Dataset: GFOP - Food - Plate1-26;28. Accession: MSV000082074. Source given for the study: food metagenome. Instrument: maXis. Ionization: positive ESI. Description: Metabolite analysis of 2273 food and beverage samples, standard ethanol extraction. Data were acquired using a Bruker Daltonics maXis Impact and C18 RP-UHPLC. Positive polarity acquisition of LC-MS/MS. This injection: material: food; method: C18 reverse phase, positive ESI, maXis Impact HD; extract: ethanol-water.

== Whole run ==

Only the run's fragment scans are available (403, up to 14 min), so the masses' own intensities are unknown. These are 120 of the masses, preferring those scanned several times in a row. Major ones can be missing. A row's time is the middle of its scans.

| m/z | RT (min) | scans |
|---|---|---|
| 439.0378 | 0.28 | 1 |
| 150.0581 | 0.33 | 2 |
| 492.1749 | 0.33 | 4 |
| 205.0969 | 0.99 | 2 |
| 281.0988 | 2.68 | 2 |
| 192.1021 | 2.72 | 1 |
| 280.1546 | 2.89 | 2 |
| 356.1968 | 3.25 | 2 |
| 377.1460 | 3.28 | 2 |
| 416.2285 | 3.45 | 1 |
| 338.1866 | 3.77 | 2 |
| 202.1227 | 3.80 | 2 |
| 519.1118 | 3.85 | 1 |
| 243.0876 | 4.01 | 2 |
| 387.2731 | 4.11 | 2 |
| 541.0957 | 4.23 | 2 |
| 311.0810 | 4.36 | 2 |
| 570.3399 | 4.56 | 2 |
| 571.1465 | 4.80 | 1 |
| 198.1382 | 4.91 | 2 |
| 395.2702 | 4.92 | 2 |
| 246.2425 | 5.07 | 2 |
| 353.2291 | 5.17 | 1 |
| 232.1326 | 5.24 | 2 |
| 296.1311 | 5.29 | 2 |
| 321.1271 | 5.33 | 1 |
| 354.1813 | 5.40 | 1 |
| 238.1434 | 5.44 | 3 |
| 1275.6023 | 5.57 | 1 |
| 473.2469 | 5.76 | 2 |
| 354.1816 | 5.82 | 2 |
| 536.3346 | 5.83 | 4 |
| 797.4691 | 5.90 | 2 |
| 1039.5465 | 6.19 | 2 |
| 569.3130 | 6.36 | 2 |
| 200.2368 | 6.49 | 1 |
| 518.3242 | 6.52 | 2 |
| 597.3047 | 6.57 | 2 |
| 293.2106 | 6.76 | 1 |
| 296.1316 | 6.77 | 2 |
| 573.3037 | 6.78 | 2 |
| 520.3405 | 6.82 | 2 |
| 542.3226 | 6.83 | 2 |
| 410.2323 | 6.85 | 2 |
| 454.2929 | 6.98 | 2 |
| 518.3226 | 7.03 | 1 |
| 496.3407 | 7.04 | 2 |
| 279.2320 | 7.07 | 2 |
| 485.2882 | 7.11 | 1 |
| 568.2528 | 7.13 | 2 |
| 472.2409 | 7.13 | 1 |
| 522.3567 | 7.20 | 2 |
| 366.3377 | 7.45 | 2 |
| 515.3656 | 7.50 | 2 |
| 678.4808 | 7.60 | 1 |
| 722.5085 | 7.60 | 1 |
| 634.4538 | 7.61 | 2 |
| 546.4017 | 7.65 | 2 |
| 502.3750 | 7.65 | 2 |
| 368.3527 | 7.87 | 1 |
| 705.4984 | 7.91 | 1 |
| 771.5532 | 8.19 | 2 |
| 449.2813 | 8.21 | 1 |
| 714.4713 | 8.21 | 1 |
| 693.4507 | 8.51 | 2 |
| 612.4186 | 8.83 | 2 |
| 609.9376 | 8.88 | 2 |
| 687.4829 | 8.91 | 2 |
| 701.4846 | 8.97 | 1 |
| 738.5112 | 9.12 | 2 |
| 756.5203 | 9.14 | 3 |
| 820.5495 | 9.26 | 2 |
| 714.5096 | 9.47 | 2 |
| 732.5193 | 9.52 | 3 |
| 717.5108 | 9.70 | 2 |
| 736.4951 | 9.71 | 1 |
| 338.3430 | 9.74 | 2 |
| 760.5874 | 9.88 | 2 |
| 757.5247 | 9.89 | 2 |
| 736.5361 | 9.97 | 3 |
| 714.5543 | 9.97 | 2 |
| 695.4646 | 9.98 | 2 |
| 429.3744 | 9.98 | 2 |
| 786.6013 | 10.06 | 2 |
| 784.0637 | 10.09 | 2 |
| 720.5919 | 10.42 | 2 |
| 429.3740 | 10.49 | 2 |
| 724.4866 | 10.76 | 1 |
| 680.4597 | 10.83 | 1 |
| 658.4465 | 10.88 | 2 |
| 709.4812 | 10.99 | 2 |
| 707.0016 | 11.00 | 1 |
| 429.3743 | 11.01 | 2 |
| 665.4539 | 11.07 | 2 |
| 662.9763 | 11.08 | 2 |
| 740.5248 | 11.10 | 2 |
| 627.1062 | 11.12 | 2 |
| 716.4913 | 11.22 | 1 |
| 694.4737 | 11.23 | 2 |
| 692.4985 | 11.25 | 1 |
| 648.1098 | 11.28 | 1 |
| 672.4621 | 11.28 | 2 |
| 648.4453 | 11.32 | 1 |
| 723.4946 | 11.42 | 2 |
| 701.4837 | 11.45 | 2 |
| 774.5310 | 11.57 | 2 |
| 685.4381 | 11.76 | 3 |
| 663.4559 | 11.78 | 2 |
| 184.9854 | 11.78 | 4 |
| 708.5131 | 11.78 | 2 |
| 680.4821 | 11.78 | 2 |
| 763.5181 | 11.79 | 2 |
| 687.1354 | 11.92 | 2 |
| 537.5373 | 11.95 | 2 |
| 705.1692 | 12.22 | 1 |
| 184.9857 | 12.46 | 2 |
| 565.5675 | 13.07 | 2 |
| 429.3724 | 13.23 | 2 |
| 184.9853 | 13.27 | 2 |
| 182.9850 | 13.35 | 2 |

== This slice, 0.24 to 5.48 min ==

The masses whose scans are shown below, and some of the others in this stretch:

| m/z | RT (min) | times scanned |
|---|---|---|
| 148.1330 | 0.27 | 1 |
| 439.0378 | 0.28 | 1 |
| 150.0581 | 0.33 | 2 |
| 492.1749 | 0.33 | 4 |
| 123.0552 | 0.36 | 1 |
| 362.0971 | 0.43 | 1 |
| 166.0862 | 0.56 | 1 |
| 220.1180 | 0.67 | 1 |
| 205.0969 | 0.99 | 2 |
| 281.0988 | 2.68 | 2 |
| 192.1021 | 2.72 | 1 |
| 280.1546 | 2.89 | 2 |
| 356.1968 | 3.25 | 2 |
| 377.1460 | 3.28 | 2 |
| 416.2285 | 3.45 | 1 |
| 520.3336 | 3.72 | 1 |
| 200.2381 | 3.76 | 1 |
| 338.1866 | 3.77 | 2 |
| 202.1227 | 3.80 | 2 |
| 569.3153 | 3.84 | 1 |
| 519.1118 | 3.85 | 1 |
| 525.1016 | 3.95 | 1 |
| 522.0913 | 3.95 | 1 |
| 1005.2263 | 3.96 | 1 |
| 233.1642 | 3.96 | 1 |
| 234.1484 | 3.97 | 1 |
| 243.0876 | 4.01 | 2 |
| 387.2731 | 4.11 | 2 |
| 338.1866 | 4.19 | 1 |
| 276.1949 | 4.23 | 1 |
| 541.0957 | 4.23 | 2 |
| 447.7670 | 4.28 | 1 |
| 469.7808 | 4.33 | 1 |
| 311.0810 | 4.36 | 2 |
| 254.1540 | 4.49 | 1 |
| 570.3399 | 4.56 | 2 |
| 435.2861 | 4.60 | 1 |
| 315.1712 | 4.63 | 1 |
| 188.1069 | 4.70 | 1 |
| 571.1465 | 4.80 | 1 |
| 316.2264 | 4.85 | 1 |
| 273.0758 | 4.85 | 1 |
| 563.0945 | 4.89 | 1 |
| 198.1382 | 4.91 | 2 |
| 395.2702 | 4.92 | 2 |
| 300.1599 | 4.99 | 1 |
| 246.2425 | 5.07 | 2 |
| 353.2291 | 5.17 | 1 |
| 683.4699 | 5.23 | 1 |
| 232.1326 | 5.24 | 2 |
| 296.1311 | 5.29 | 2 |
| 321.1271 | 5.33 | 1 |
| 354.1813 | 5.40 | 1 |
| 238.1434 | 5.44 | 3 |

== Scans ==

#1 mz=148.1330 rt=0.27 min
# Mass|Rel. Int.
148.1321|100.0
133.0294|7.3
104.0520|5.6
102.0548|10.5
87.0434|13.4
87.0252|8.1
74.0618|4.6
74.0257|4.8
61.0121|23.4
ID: No formula scored well. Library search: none.

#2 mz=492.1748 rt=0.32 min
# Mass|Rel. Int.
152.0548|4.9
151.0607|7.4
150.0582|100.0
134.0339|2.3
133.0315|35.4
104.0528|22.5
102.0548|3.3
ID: Tentative formulas, best first: C17H34NO13S+, score 0.48. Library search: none.

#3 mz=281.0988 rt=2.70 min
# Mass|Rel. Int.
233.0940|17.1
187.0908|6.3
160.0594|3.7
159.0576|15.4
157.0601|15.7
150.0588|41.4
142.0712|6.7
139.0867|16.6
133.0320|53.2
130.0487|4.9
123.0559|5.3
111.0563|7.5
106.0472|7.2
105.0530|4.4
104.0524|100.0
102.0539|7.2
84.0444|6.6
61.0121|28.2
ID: [M+H]+ of C10H20N2O3S2; probably H-met-met-oh, CSCCC(N)C(=O)NC(CCSC)C(=O)O or a near isomer. (p = 0.77).
Assigned peaks:
233.0940 C9H17N2O3S+ (CH4S lost)
187.0908 C8H15N2OS+ (C2H6O2S lost)
159.0576 C6H11N2OS+ (C4H10O2S lost)
157.0601 C6H9N2O3+
150.0588 C5H12NO2S+ (C5H9NOS lost)
139.0867 C7H11N2O+
133.0320 C5H9O2S+ (C5H12N2OS lost)
123.0559 C6H7N2O+
104.0524 C4H10NS+ (C6H11NO3S lost)
102.0539 C4H8NO2+ (C6H13NOS2 lost)
84.0444 C4H6NO+ (C6H15NO2S2 lost)

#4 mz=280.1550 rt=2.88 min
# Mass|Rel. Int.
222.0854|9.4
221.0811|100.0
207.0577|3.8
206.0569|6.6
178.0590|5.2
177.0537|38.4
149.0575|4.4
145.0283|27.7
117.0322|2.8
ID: [M]+ of C15H22NO4, probably Feruloylcholine, COc1cc(C=CC(=O)OCC[N+](C)(C)C)ccc1O. (p = 0.77). Likely class: Cinnamic acids and derivatives.
Possible structures for C15H22NO4 [M]+ (probability):
0.77 Feruloylcholine, COc1cc(C=CC(=O)OCC[N+](C)(C)C)ccc1O
0.05 COc1ccc(C=CC(=O)OCC[N+](C)(C)C)cc1O
0.18 not listed
Assigned peaks:
221.0811 C12H13O4+ (piece *CCOC(=O)C=Cc1ccc(O)c(OC)c1)
177.0537 C10H9O3+ feruloyl acylium
145.0283 C9H5O2+

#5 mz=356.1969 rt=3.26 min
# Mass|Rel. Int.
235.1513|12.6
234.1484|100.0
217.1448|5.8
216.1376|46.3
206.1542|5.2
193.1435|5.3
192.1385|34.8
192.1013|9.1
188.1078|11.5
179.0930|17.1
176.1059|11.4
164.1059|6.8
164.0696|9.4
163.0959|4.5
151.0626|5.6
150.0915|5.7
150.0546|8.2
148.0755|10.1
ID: Tentative formulas, best first: C20H26N3O3+, score 0.64. If right, neutral C20H25N3O3, [M+H]+. Assuming C20H26N3O3+: assigned product ions: 234.1484 C14H20NO2+, 216.1376 C14H18NO+, 206.1542 C13H20NO+, 192.1385 C12H18NO+, 192.1013 C11H14NO2+, 188.1078 C12H14NO+, 176.1059 C11H14NO+, 164.0696 C9H10NO2+, 150.0915 C9H12NO+, 150.0546 C8H8NO2+, 148.0755 C9H10NO+. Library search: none.

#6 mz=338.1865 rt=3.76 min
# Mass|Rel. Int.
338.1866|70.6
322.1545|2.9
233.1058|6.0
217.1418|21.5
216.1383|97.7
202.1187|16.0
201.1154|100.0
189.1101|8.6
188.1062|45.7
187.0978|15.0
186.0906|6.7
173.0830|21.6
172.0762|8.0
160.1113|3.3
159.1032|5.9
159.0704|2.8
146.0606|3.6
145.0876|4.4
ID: Ion formula probably C20H24N3O2+. (p = 0.85).
Assigned peaks:
338.1866 precursor
233.1058 C16H13N2+ (C4H11NO2 lost)
216.1383 C14H18NO+ (C6H6N2O lost)
201.1154 C13H15NO+•
188.1062 C12H14NO+ (C8H10N2O lost)
186.0906 C12H12NO+ (C8H12N2O lost)
173.0830 C11H11NO+•
172.0762 C11H10NO+ (C9H14N2O lost)

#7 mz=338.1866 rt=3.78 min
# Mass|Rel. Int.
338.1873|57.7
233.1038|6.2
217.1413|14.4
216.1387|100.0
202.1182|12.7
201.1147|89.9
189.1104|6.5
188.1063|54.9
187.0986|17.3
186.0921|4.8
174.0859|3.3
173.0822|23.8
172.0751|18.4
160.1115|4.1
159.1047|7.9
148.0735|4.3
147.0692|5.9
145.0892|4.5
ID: Ion formula probably C20H24N3O2+. (p = 0.85).
Assigned peaks:
338.1873 precursor
216.1387 C14H18NO+ (C6H6N2O lost)
201.1147 C13H15NO+•
188.1063 C12H14NO+ (C8H10N2O lost)
187.0986 C12H13NO+•
186.0921 C12H12NO+ (C8H12N2O lost)
172.0751 C11H10NO+ (C9H14N2O lost)
160.1115 C11H14N+ (C9H10N2O2 lost)

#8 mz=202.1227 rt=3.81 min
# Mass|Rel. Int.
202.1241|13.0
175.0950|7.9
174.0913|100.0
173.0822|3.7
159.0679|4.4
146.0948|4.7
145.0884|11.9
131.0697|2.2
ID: [M+H]+ of C13H15NO; a weak lead is 6-ethoxy-2,4-dimethylquinoline, CCOc1ccc2nc(C)cc(C)c2c1 or something close to it. (p = 0.50). Likely class: Quinolines and derivatives.
Possible structures for C13H15NO [M+H]+ (probability):
0.47 6-ethoxy-2,4-dimethylquinoline, CCOc1ccc2nc(C)cc(C)c2c1
0.53 not listed
Assigned peaks:
202.1241 precursor
174.0913 C11H12NO+ (C2H4 lost)
145.0884 C10H11N+•

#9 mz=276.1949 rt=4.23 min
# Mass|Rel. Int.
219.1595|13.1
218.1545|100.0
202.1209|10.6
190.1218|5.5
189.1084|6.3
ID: Tentative formulas, best first: C17H26NO2+, score 0.32. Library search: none.

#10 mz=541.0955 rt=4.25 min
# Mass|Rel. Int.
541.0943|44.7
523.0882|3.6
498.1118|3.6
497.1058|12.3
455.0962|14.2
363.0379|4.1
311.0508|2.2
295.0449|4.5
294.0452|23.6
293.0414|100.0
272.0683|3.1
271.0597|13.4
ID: [M+Na]+ of C24H22O13; probably Malonylgenistin, O=C(O)CC(=O)OCC1OC(Oc2cc(O)c3c(=O)c(-c4ccc(O)cc4)coc3c2)C(O)C(O)C1O or a near isomer. (p = 0.75).
Possible structures for C24H22O13 [M+Na]+ (probability):
0.23 Malonylgenistin, O=C(O)CC(=O)OCC1OC(Oc2cc(O)c3c(=O)c(-c4ccc(O)cc4)coc3c2)C(O)C(O)C1O
0.16 O=C(O)CC(=O)OCC1OC(Oc2cc(O)c3c(=O)cc(-c4ccc(O)cc4)oc3c2)C(O)C(O)C1O
0.61 not listed
Assigned peaks:
541.0943 precursor
497.1058 C23H22NaO11+ (CO2 lost)
293.0414 C15H10NaO5+
271.0597 C15H11O5+

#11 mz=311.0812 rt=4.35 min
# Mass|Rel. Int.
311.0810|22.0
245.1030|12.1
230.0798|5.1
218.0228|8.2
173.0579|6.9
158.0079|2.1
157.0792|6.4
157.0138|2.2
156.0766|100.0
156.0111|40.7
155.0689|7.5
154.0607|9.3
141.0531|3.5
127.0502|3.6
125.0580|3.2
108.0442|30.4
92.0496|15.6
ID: [M+H]+ of C12H14N4O4S, probably Sulfadimethoxine, COc1cc(NS(=O)(=O)c2ccc(N)cc2)nc(OC)n1. (p = 0.79).
Possible structures for C12H14N4O4S [M+H]+ (probability):
0.79 Sulfadimethoxine, COc1cc(NS(=O)(=O)c2ccc(N)cc2)nc(OC)n1
0.09 sulphamoprine, COc1cc(OC)nc(NS(=O)(=O)c2ccc(N)cc2)n1
0.05 Sulfadoxine, COc1ncnc(NS(=O)(=O)c2ccc(N)cc2)c1OC
0.07 not listed
Assigned peaks:
311.0810 precursor
245.1030 C12H13N4O2+ (H2O2S lost)
218.0228 C6H8N3O4S+ (piece *S(=O)(=O)Nc1cc(OC)nc(OC)n1)
156.0766 C6H10N3O2+ (piece *Nc1cc(OC)nc(OC)n1)
156.0111 C6H6NO2S+ (piece *S(=O)(=O)c1ccc(N)cc1)
154.0607 C6H8N3O2+ (piece *Nc1cc(OC)nc(OC)n1)
108.0442 C6H6NO+
92.0496 C6H6N+ (piece *c1ccc(N)cc1)

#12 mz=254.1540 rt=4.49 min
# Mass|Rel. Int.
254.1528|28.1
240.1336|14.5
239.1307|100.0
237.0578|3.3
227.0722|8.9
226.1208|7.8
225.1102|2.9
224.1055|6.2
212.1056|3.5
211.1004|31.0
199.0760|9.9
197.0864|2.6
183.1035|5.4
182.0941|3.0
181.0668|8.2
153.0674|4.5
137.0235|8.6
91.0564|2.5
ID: Ion formula probably C17H20NO+. Another ion of the same compound would help confirm this. (p = 0.70).
Assigned peaks:
254.1528 precursor
239.1307 C16H17NO+•
224.1055 C15H14NO+ (C2H6 lost)
211.1004 C14H13NO+•

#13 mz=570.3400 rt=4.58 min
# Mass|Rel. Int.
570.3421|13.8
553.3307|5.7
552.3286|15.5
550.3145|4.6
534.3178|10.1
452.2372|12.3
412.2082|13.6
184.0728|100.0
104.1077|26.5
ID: Tentatively the lipid LPC 18:1;O3 (C26H52NO10P, [M+H]+). (p = 0.92).
Assigned peaks:
570.3421 precursor
552.3286 C26H51NO9P+ (H2O lost)
534.3178 C26H49NO8P+ (2 H2O lost)
412.2082 C17H35NO8P+ (C9H18O2 lost)
184.0728 C5H15NO4P+
104.1077 C5H14NO+

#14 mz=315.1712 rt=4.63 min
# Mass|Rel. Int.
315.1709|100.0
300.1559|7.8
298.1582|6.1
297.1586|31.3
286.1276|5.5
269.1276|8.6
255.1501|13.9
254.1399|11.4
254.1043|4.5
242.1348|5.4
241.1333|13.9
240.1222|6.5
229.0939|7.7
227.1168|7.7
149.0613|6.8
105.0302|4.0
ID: Ion formula probably C18H23N2O3+. (p = 0.84).
Assigned peaks:
315.1709 precursor
297.1586 C18H21N2O2+ (H2O lost)
269.1276 C16H17N2O2+ (C2H6O lost)
255.1501 C16H19N2O+ (C2H4O2 lost)
254.1399 C16H18N2O+•
254.1043 C15H14N2O2+•
241.1333 C15H17N2O+ (C3H6O2 lost)
227.1168 C14H15N2O+ (C4H8O2 lost)
105.0302 C2H5N2O3+

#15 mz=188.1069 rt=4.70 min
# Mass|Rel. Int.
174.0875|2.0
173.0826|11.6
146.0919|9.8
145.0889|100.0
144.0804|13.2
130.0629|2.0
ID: Likely formula C12H13NO ([M+H]+, ion C12H14NO+). (p = 0.96).
Assigned peaks:
173.0826 C11H11NO+•
145.0889 C10H11N+•
144.0804 C10H10N+ (C2H4O lost)

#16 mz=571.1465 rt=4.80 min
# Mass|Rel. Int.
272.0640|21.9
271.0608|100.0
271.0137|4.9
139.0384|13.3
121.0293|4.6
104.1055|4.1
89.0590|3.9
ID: Ion formula probably C28H27O13+. (p = 0.66).
Assigned peaks:
271.0608 C15H11O5+
139.0384 C7H7O3+
121.0293 C7H5O2+

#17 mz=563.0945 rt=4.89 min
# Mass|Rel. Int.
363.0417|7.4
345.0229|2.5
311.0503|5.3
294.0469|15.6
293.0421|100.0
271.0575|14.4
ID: Composition C30H20NaO10+; not identified further. (p = 0.94).
Assigned peaks:
293.0421 C15H10NaO5+

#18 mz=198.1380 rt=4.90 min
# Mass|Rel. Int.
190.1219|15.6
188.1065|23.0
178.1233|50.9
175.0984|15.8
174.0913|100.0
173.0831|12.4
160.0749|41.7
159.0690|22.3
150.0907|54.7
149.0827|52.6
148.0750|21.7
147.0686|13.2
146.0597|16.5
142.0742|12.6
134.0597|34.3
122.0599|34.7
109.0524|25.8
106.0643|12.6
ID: Precursor loses C4H8 to 142.0742. No formula scored well. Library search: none.

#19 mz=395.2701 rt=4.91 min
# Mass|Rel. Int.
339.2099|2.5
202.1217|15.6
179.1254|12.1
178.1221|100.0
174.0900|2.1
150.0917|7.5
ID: Likely formula C25H34N2O2 ([M+H]+, ion C25H35N2O2+). (p = 0.72).
Assigned peaks:
202.1217 C13H16NO+ (C12H19NO lost)
178.1221 C11H16NO+
150.0917 C9H12NO+

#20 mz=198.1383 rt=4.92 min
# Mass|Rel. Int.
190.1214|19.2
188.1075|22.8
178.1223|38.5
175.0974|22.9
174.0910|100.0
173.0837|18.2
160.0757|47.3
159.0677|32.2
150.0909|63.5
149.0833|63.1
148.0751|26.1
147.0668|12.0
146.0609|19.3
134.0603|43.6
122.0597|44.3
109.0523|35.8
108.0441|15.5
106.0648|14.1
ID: No formula scored well. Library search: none.

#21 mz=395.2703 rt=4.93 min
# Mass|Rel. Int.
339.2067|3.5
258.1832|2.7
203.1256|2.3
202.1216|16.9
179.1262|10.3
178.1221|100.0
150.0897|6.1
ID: Likely formula C25H34N2O2 ([M+H]+, ion C25H35N2O2+). (p = 0.72).
Assigned peaks:
202.1216 C13H16NO+ (C12H19NO lost)
178.1221 C11H16NO+

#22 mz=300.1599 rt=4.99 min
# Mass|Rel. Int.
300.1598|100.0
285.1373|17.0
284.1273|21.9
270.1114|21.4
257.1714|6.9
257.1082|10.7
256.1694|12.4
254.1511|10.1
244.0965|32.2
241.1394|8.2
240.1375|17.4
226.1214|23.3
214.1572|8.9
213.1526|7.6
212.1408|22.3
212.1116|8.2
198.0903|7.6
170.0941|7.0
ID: Composition C18H22NO3+; not identified further. (p = 0.98).
Assigned peaks:
300.1598 precursor
285.1373 C17H19NO3+•
284.1273 C17H18NO3+ (CH4 lost)
270.1114 C16H16NO3+ (C2H6 lost)
256.1694 C17H22NO+ (CO2 lost)
244.0965 C14H14NO3+ (C4H8 lost)
240.1375 C16H18NO+ (C2H4O2 lost)
226.1214 C15H16NO+ (C3H6O2 lost)
198.0903 C13H12NO+ (C5H10O2 lost)

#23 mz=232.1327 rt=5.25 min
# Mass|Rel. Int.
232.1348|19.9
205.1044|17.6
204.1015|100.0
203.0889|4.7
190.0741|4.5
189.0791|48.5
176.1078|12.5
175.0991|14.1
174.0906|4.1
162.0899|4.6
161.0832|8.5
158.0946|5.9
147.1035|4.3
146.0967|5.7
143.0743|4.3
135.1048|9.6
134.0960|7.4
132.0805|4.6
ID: Likely formula C14H17NO2 ([M+H]+, ion C14H18NO2+). (p = 0.71).
Possible structures for C14H17NO2 [M+H]+ (probability):
0.17 6-ethoxy-2,2,4-trimethylquinolin-8-one, CCOC1=CC(=O)C2=NC(C)(C)C=C(C)C2=C1
0.83 not listed
Assigned peaks:
232.1348 precursor
204.1015 C12H14NO2+ (C2H4 lost)
189.0791 C11H11NO2+•
176.1078 C11H14NO+ (C3H4O lost)
175.0991 C11H13NO+•
174.0906 C11H12NO+ (C3H6O lost)
146.0967 C10H12N+ (C4H6O2 lost)
134.0960 C9H12N+ (C5H6O2 lost)
132.0805 C9H10N+ (C5H8O2 lost)

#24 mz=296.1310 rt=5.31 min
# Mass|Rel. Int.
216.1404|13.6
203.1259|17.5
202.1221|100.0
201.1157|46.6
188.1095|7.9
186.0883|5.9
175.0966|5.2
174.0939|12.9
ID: Tentative formulas, best first: C15H22NO3S+, score 0.38. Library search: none.

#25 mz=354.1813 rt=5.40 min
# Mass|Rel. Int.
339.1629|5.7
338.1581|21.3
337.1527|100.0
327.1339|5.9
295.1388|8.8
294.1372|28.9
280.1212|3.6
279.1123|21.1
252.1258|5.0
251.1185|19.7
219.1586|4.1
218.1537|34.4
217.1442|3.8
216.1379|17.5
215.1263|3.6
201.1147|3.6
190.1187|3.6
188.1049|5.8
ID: Ion formula probably C20H24N3O3+. Another ion of the same compound would help confirm this. (p = 0.70).
Assigned peaks:
337.1527 C20H21N2O3+ (NH3 lost)
294.1372 C18H18N2O2+•
279.1123 C17H15N2O2+ (C3H9NO lost)
251.1185 C16H15N2O+ (C4H9NO2 lost)
218.1537 C14H20NO+ (C6H4N2O2 lost)
216.1379 C14H18NO+ (C6H6N2O2 lost)

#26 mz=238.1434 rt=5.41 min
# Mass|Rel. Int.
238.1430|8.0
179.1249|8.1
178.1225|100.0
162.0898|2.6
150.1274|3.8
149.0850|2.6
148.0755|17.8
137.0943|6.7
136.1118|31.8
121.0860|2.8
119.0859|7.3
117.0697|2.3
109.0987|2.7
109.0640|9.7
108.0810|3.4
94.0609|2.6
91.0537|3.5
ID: Likely formula C13H19NO3 ([M+H]+, ion C13H20NO3+). (p = 0.86).
Assigned peaks:
238.1430 precursor
178.1225 C11H16NO+ (C2H4O2 lost)
148.0755 C9H10NO+ (C4H10O2 lost)
136.1118 C9H14N+ (C4H6O3 lost)
119.0859 C9H11+ (C4H9NO3 lost)
109.0640 C7H9O+ (C6H11NO2 lost)

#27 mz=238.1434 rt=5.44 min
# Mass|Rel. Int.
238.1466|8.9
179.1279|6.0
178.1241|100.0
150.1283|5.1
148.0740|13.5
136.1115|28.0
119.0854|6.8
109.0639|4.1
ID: Composition C13H20NO3+; not identified further. This scan alone may not settle the call.

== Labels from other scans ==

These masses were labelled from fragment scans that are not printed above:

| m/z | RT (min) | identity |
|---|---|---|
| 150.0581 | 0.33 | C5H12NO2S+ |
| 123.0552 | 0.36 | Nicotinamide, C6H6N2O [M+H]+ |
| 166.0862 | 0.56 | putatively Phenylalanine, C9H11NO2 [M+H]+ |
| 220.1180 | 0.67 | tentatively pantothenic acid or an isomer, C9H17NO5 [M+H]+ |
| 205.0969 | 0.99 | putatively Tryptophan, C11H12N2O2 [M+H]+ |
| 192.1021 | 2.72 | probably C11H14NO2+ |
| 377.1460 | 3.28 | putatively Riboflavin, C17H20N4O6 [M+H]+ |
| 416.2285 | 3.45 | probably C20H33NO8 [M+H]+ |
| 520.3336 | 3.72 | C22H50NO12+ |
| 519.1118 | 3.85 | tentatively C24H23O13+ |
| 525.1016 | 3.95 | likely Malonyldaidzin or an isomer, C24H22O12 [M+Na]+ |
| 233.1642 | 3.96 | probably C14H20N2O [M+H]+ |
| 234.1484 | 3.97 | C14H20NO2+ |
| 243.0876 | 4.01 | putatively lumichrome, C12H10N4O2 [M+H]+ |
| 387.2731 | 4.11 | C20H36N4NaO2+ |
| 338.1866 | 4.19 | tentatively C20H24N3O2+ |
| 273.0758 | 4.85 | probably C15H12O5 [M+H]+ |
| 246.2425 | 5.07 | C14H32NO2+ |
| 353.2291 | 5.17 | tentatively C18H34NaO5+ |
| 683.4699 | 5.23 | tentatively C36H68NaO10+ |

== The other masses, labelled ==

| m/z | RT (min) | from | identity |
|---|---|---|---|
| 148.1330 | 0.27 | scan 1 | unassigned |
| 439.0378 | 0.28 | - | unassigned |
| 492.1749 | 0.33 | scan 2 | unassigned |
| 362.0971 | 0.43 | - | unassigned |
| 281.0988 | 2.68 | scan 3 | likely H-met-met-oh or an isomer, C10H20N2O3S2 [M+H]+ |
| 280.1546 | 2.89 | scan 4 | likely Feruloylcholine, C15H22NO4 [M]+ |
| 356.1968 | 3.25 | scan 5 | unassigned |
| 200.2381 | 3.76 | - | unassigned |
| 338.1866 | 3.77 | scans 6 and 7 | tentatively C20H24N3O2+ |
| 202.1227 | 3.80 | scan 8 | tentatively 6-ethoxy-2,4-dimethylquinoline or an isomer, C13H15NO [M+H]+ |
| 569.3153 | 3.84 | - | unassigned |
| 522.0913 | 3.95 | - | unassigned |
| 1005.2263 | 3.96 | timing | probably [2M+H]+ of the molecule that gives 525.1016 (likely Malonyldaidzin or an isomer) |
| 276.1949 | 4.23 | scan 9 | unassigned |
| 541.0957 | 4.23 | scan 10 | likely Malonylgenistin or an isomer, C24H22O13 [M+Na]+ |
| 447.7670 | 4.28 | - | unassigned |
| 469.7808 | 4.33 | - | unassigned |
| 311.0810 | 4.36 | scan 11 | likely Sulfadimethoxine, C12H14N4O4S [M+H]+, often an added standard |
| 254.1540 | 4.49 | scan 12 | tentatively C17H20NO+ |
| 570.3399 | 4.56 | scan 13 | tentatively LPC 18:1;O3, C26H52NO10P [M+H]+ |
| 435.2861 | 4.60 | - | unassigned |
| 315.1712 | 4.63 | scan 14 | tentatively C18H23N2O3+ |
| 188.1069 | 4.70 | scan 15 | probably C12H13NO [M+H]+ |
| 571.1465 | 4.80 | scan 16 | tentatively C28H27O13+ |
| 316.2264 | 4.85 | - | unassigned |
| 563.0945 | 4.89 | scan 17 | C30H20NaO10+ |
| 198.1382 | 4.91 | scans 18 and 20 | unassigned |
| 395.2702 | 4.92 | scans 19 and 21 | probably C25H34N2O2 [M+H]+ |
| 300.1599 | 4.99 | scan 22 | C18H22NO3+ |
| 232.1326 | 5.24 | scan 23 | probably C14H17NO2 [M+H]+ |
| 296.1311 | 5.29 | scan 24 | unassigned |
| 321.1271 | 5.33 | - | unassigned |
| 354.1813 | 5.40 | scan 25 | tentatively C20H24N3O3+ |
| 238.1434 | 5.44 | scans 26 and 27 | probably C13H19NO3 [M+H]+ |

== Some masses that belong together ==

- At 3.95 min, 2 masses probably come from one molecule, likely Malonyldaidzin or an isomer (C24H22O12): 525.1016 [M+Na]+ and 1005.2263 [2M+H]+.